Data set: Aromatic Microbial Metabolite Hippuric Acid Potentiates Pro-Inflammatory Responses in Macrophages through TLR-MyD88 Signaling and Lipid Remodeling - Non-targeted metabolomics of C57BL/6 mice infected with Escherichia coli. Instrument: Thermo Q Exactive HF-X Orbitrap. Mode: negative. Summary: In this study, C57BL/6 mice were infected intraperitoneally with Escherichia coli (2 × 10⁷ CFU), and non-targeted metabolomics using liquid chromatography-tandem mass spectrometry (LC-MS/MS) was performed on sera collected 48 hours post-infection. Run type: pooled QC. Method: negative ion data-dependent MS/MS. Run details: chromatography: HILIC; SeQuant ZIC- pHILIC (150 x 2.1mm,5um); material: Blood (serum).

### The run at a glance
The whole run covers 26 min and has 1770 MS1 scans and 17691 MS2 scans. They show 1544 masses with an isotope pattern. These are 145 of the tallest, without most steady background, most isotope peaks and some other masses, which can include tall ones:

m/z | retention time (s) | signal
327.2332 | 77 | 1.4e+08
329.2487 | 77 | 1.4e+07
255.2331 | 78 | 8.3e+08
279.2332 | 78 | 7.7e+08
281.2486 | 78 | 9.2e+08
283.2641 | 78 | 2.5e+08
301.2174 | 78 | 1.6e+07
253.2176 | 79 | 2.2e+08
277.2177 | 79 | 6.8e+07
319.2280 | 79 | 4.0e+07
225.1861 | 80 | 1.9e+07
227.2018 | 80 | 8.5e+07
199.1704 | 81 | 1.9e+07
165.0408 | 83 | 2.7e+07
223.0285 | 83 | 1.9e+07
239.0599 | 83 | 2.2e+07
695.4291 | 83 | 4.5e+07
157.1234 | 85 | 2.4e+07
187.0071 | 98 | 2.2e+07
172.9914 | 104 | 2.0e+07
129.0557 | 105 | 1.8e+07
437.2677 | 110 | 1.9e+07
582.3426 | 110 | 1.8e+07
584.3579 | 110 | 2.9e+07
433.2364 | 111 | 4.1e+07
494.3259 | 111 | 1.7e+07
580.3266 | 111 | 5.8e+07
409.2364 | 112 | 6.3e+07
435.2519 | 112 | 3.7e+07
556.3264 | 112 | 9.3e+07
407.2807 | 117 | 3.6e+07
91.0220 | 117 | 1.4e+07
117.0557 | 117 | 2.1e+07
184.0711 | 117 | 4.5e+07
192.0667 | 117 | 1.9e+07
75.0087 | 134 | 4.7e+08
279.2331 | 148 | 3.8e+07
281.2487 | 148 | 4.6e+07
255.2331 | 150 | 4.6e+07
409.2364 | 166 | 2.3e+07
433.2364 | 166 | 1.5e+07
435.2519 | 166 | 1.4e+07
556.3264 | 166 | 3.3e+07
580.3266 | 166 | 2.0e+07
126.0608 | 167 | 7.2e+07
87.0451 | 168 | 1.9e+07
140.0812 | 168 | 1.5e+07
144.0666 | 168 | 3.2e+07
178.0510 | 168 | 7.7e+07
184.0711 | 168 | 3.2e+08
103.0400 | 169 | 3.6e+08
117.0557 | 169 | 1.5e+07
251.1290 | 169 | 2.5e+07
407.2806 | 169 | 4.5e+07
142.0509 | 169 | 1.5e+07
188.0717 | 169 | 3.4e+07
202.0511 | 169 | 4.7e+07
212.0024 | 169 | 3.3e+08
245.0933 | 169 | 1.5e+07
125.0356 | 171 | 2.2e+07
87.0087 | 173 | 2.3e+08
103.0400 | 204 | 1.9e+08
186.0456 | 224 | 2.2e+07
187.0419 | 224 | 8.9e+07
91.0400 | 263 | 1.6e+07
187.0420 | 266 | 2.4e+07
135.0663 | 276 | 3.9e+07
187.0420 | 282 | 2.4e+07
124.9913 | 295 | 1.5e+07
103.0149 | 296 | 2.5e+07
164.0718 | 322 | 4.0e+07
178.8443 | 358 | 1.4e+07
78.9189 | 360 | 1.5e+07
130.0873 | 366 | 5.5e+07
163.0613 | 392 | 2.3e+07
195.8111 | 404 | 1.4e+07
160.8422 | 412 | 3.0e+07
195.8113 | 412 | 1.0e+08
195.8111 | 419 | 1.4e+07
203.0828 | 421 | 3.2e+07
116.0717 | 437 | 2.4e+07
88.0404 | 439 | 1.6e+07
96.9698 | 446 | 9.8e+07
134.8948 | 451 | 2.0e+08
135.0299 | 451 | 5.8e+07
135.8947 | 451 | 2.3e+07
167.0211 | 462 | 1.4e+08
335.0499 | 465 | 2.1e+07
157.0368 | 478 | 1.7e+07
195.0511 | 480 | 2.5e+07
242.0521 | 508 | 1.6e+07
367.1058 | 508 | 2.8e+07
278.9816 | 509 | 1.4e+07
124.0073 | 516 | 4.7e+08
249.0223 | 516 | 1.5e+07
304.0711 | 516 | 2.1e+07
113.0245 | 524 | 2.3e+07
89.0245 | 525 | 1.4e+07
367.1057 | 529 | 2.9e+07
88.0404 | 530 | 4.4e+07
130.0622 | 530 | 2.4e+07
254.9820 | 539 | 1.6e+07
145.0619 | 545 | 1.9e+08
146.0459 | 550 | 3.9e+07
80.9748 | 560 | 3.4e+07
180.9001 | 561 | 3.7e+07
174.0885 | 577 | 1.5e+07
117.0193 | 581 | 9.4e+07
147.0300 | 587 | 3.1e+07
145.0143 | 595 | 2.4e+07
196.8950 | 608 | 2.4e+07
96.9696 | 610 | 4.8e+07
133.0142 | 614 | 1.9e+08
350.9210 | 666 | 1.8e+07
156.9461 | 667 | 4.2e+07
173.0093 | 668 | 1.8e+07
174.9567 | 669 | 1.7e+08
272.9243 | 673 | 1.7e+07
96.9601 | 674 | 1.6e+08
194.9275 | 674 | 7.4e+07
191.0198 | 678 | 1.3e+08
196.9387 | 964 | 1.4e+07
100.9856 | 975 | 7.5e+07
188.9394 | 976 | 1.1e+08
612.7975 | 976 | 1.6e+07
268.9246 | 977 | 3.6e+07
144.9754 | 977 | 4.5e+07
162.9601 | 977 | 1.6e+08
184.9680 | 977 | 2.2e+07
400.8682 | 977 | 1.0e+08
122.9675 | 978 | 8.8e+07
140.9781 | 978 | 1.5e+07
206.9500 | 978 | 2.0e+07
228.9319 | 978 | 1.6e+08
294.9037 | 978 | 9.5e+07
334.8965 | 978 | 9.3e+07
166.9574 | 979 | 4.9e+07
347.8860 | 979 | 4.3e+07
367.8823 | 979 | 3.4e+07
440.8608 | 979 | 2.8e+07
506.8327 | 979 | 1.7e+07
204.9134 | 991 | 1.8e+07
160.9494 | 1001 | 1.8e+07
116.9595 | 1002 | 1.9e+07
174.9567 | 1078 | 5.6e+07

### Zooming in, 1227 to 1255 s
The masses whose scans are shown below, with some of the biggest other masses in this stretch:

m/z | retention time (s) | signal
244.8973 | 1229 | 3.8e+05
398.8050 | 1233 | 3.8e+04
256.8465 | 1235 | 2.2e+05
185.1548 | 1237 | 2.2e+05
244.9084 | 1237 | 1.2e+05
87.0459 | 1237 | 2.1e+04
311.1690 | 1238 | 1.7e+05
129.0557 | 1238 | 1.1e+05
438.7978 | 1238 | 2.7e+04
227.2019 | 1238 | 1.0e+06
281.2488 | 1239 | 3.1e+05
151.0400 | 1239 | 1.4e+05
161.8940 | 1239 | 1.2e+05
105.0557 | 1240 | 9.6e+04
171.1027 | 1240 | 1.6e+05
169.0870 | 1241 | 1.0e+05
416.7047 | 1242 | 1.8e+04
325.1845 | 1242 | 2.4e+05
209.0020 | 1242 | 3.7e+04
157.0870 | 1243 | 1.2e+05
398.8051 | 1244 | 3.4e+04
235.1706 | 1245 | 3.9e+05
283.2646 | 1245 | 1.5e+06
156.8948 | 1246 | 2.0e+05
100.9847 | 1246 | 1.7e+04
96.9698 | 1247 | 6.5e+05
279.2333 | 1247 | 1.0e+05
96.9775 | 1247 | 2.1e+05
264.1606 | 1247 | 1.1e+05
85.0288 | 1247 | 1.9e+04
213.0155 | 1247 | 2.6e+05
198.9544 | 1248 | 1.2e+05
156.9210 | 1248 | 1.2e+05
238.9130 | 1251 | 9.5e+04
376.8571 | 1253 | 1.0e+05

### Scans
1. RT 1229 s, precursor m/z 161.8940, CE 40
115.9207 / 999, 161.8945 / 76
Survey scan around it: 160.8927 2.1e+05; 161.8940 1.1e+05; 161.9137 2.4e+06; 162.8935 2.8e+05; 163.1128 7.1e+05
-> Reads as inorganic or metal-containing ion. The spectrum may be mixed.

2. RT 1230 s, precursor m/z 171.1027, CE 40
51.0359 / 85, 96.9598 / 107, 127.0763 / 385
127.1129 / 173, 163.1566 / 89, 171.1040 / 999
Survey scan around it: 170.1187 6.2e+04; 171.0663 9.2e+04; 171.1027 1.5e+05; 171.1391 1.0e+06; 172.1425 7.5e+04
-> Composition C9H15O3-; not identified further.
Peak formulas, by exact mass: 171.1040 = C9H15O3- precursor; 127.1129 = C8H15O- (loss of CO2); 127.0763 = C7H11O2- (loss of C2H4O)

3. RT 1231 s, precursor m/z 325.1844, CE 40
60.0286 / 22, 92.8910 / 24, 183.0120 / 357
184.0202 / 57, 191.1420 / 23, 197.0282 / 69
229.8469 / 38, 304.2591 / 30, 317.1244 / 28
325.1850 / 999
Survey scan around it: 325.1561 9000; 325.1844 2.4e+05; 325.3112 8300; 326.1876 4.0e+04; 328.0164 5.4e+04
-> Tentatively 4-dodecan-6-ylbenzenesulfonic acid, CCCCCCC(CCCCC)c1ccc(S(=O)(=O)O)cc1 or a related isomer (C18H30O3S, [M-H]-).
Peak formulas, by exact mass: 325.1850 = C18H29O3S- precursor; 197.0282 = C9H9O3S-; 184.0202 = C8H8O3S-•; 183.0120 = C8H7O3S-

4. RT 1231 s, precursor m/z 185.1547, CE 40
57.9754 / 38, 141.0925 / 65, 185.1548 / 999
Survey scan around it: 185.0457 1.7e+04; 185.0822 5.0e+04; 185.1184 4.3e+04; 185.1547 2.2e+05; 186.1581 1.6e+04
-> Composition C11H21O2-; not identified further. A better scan would help confirm this.
Peak formulas, by exact mass: 185.1548 = C11H21O2- precursor; 141.0925 = C8H13O2- (loss of C3H8)

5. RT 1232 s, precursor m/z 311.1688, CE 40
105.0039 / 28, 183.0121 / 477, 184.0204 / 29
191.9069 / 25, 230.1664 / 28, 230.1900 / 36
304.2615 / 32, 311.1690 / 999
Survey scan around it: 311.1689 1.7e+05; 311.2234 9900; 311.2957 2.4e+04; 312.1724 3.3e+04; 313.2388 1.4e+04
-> Likely formula C17H28O3S ([M-H]-, ion C17H27O3S-).
Peak formulas, by exact mass: 311.1690 = C17H27O3S- precursor; 183.0121 = C8H7O3S-
Chance of each structure for C17H28O3S [M-H]-: 4-undecylbenzenesulfonic acid, CCCCCCCCCCCc1ccc(S(=O)(=O)O)cc1: 14%; C11-LAS, CCCCCCC(CCCC)c1ccc(S(=O)(=O)O)cc1: 7%; 4-undecan-3-ylbenzenesulfonic acid, CCCCCCCCC(CC)c1ccc(S(=O)(=O)O)cc1: 7%; 4-undecan-2-ylbenzenesulfonic acid, CCCCCCCCCC(C)c1ccc(S(=O)(=O)O)cc1: 6%; not listed: 66%

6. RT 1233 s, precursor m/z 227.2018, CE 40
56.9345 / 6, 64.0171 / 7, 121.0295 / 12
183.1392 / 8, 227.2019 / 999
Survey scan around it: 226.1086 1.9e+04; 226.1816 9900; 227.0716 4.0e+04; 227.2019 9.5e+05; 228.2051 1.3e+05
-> Likely formula C14H28O2 ([M-H]-, ion C14H27O2-).

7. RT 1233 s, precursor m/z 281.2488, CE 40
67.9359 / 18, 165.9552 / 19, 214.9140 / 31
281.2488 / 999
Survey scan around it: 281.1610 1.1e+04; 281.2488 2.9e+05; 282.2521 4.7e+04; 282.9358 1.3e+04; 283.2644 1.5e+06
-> Composition C18H33O2-; not identified further.

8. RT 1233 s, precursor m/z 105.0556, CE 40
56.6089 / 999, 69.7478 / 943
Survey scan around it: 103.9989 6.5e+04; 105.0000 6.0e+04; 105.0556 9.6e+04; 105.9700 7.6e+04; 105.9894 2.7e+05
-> Composition C4H9O3-; not identified further. A better scan would help confirm this. Some main peaks are unassigned, so the spectrum may be mixed. The spectrum may be mixed.

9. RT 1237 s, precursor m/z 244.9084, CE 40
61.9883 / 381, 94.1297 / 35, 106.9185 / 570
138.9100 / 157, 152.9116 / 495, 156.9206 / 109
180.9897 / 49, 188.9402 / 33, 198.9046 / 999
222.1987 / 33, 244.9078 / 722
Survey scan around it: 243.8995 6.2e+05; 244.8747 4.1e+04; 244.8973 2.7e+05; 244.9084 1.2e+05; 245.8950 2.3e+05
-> Reads as inorganic or metal-containing ion. The spectrum may be mixed.

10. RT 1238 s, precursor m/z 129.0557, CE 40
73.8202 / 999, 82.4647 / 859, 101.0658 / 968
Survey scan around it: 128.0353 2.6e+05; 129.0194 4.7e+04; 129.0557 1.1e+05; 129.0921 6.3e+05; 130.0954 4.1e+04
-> Composition C6H9O3-; not identified further. A better scan would help confirm this. The spectrum may be mixed.

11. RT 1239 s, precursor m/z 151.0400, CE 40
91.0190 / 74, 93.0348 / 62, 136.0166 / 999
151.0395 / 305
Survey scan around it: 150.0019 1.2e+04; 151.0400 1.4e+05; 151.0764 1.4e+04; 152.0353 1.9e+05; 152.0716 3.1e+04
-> Likely formula C8H8O3 ([M-H]-, ion C8H7O3-).
Peak formulas, by exact mass: 151.0395 = C8H7O3- precursor; 136.0166 = C7H4O3-•; 93.0348 = C6H5O- (loss of C2H2O2)
Chance of each structure for C8H8O3 [M-H]-: Methyl salicylate, COC(=O)c1ccccc1O: 15%; 2-hydroxy-4-methoxybenzaldehyde, COc1ccc(C=O)c(O)c1: 7%; Vanillin, COc1cc(C=O)ccc1O: 4%; not listed: 74%

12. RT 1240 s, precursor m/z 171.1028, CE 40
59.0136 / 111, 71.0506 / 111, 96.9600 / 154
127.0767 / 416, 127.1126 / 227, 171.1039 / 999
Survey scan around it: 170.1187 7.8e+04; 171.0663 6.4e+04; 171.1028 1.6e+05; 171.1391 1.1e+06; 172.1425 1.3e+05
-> Composition C9H15O3-; not identified further.
Peak formulas, by exact mass: 171.1039 = C9H15O3- precursor; 127.1126 = C8H15O- (loss of CO2); 127.0767 = C7H11O2- (loss of C2H4O); 71.0506 = C4H7O-; 59.0136 = C2H3O2-

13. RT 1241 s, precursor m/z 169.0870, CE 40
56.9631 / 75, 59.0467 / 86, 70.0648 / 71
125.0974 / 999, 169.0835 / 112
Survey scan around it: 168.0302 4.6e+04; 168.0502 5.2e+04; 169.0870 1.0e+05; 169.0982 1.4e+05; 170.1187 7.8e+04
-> Likely formula C9H14O3 ([M-H]-, ion C9H13O3-).
Peak formulas, by exact mass: 125.0974 = C8H13O- (loss of CO2)

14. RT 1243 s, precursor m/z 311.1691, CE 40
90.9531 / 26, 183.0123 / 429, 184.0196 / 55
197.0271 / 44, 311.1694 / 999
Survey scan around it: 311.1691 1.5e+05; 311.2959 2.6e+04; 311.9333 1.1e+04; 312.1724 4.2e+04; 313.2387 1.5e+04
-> Composition C17H27O3S-; not identified further. Class: Benzene and substituted derivatives.
Peak formulas, by exact mass: 311.1694 = C17H27O3S- precursor; 197.0271 = C9H9O3S-; 184.0196 = C8H8O3S-•; 183.0123 = C8H7O3S-

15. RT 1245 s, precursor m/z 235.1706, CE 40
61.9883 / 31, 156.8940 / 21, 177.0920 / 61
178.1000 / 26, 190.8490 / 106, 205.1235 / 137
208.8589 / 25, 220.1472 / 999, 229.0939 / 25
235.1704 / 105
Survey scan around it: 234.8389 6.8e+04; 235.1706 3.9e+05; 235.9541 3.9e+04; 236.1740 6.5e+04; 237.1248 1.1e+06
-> Likely formula C15H24O2 ([M-H]-, ion C15H23O2-). Class: Phenols.
Peak formulas, by exact mass: 235.1704 = C15H23O2- precursor; 220.1472 = C14H20O2-•; 205.1235 = C13H17O2- (loss of C2H6); 177.0920 = C11H13O2- (loss of C4H10)
Chance of each structure for C15H24O2 [M-H]-: 2,6-di-tert-butyl-4-methoxyphenol, COc1cc(C(C)(C)C)c(O)c(C(C)(C)C)c1: 31%; 2,5-Di-tert-butyl-4-methoxyphenol, COc1cc(C(C)(C)C)c(O)cc1C(C)(C)C: 16%; not listed: 53%

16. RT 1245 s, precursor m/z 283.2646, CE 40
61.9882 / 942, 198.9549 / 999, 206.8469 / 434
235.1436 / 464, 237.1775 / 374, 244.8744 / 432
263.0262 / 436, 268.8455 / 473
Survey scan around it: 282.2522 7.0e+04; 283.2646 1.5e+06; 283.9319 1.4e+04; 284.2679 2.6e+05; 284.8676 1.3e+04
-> Ion formula probably C18H35O2-. Some main peaks are unassigned, so the spectrum may be mixed.

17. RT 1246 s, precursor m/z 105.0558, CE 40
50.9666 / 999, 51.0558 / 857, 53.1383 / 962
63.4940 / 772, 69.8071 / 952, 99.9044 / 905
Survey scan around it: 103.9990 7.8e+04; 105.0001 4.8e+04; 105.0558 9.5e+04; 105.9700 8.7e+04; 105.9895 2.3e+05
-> Composition C4H9O3-; not identified further. Some main peaks are unassigned, so the spectrum may be mixed. The spectrum may be mixed.

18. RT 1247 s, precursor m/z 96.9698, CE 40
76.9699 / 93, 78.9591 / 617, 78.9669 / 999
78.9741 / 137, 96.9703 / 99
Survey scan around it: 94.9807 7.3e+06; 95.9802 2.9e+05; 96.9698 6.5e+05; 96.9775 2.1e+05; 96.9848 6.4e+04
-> Reads as inorganic or metal-containing ion.

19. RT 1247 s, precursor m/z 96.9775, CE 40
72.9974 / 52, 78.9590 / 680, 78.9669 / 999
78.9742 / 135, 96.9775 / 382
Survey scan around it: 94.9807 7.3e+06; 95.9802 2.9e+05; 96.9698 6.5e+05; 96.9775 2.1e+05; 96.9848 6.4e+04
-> Reads as inorganic or metal-containing ion. The spectrum may be mixed.

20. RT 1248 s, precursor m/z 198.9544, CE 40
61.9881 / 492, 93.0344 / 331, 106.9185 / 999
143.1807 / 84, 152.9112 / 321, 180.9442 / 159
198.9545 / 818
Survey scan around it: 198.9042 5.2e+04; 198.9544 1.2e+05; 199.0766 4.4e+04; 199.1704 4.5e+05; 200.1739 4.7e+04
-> Unassigned. The spectrum may be mixed.

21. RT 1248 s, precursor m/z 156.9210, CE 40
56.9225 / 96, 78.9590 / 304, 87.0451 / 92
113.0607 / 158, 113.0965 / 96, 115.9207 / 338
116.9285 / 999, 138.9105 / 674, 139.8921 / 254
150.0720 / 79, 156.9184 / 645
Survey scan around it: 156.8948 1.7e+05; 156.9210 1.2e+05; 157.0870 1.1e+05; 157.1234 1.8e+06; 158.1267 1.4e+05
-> Reads as inorganic or metal-containing ion. The spectrum may be mixed.

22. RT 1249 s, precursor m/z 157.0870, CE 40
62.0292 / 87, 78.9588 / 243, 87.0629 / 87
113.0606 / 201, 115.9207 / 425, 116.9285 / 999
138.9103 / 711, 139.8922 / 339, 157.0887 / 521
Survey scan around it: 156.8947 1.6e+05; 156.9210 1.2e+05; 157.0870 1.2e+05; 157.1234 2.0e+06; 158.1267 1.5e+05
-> Likely formula C8H14O3 ([M-H]-, ion C8H13O3-). The spectrum may be mixed.

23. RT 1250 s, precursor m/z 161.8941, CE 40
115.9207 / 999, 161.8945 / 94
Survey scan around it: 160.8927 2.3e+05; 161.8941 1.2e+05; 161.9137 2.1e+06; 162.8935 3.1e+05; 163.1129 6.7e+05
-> Reads as inorganic or metal-containing ion. The spectrum may be mixed.

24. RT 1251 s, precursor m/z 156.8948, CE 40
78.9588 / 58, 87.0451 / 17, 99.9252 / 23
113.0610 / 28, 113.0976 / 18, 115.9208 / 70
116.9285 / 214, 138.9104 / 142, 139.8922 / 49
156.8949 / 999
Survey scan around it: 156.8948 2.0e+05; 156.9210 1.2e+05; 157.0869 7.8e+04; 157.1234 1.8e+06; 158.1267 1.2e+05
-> Reads as inorganic or metal-containing ion. The spectrum may be mixed.

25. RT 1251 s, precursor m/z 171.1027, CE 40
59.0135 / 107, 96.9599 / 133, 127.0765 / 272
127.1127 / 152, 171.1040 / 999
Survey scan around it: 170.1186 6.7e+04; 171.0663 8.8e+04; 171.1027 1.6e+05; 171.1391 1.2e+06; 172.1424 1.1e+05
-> Ion formula probably C9H15O3-. The spectrum may be mixed.
Peak formulas, by exact mass: 171.1040 = C9H15O3- precursor; 127.1127 = C8H15O- (loss of CO2); 127.0765 = C7H11O2- (loss of C2H4O); 59.0135 = C2H3O2-

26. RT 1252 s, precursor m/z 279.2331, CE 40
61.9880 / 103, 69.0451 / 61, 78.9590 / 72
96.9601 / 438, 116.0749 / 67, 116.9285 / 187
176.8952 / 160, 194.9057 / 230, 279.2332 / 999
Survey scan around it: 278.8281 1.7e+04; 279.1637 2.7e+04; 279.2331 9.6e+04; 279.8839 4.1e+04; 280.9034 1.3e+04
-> Ion formula probably C18H31O2-.

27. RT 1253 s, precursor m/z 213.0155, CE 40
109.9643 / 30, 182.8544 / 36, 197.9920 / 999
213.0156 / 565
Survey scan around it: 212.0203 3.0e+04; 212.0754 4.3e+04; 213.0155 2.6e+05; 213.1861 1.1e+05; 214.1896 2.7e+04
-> Likely formula C7H6N2O6 ([M-H]-, ion C7H5N2O6-). Class: Phenols.

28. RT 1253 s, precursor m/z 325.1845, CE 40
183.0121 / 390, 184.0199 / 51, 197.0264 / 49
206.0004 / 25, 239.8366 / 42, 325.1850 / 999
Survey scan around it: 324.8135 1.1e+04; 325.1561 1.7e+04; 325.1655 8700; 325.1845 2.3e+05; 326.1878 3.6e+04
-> Likely formula C18H30O3S ([M-H]-, ion C18H29O3S-). Class: Benzene and substituted derivatives.
Peak formulas, by exact mass: 325.1850 = C18H29O3S- precursor; 184.0199 = C8H8O3S-•; 183.0121 = C8H7O3S-

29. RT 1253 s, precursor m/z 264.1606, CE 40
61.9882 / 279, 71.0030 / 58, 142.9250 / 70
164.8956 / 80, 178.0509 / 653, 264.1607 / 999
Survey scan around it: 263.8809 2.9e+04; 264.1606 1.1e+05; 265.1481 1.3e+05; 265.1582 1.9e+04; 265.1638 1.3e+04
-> Ion formula probably C15H22NO3-.
Peak formulas, by exact mass: 264.1607 = C15H22NO3- precursor; 178.0509 = C9H8NO3- (loss of C6H14)

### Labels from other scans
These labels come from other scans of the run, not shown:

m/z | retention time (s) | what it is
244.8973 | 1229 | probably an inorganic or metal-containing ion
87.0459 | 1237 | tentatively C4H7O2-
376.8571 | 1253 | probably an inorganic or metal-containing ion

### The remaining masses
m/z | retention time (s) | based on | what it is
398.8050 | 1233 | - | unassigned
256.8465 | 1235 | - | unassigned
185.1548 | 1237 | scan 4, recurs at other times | probably C11H21O2- (perhaps background, or a peak's tail)
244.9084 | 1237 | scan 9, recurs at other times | probably an inorganic or metal-containing ion (perhaps background, or a peak's tail)
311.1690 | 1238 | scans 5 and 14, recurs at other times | probably C17H28O3S [M-H]- (perhaps background, or a peak's tail)
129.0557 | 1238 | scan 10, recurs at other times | probably C6H9O3- (the spectrum may be mixed) (perhaps background, or a peak's tail)
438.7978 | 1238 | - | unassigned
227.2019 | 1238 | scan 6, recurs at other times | probably C14H28O2 [M-H]- (perhaps background, or a peak's tail)
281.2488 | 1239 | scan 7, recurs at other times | probably C18H33O2- (perhaps background, or a peak's tail)
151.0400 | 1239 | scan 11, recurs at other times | probably C8H8O3 [M-H]- (perhaps background, or a peak's tail)
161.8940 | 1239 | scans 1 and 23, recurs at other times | probably an inorganic or metal-containing ion (perhaps background, or a peak's tail)
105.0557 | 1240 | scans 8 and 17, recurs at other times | probably C4H9O3- (the spectrum may be mixed) (perhaps background, or a peak's tail)
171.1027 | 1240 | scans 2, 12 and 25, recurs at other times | C9H15O3- (perhaps background, or a peak's tail)
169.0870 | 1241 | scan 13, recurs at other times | probably C9H14O3 [M-H]- (perhaps background, or a peak's tail)
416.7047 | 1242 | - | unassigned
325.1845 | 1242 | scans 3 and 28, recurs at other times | tentatively 4-dodecan-6-ylbenzenesulfonic acid or an isomer, C18H30O3S [M-H]-, usually a lab contaminant (perhaps background, or a peak's tail)
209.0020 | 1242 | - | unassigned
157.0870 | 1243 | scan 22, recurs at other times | probably C8H14O3 [M-H]- (the spectrum may be mixed) (perhaps background, or a peak's tail)
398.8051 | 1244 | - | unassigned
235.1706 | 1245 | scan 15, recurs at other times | probably C15H24O2 [M-H]- (perhaps background, or a peak's tail)
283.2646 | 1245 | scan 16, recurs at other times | tentatively C18H35O2- (the spectrum may be mixed) (perhaps background, or a peak's tail)
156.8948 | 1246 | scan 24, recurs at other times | probably an inorganic or metal-containing ion (perhaps background, or a peak's tail)
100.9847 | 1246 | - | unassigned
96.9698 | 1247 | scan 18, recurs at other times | probably an inorganic or metal-containing ion (perhaps background, or a peak's tail)
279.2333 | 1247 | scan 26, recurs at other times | tentatively C18H31O2- (perhaps background, or a peak's tail)
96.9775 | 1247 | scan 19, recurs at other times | probably an inorganic or metal-containing ion (perhaps background, or a peak's tail)
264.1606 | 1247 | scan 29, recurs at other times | tentatively C15H22NO3- (perhaps background, or a peak's tail)
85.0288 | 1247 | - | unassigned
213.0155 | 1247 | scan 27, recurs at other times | probably C7H6N2O6 [M-H]- (perhaps background, or a peak's tail)
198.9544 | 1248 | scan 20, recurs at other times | unassigned (perhaps background, or a peak's tail)
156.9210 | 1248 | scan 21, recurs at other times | probably an inorganic or metal-containing ion (perhaps background, or a peak's tail)
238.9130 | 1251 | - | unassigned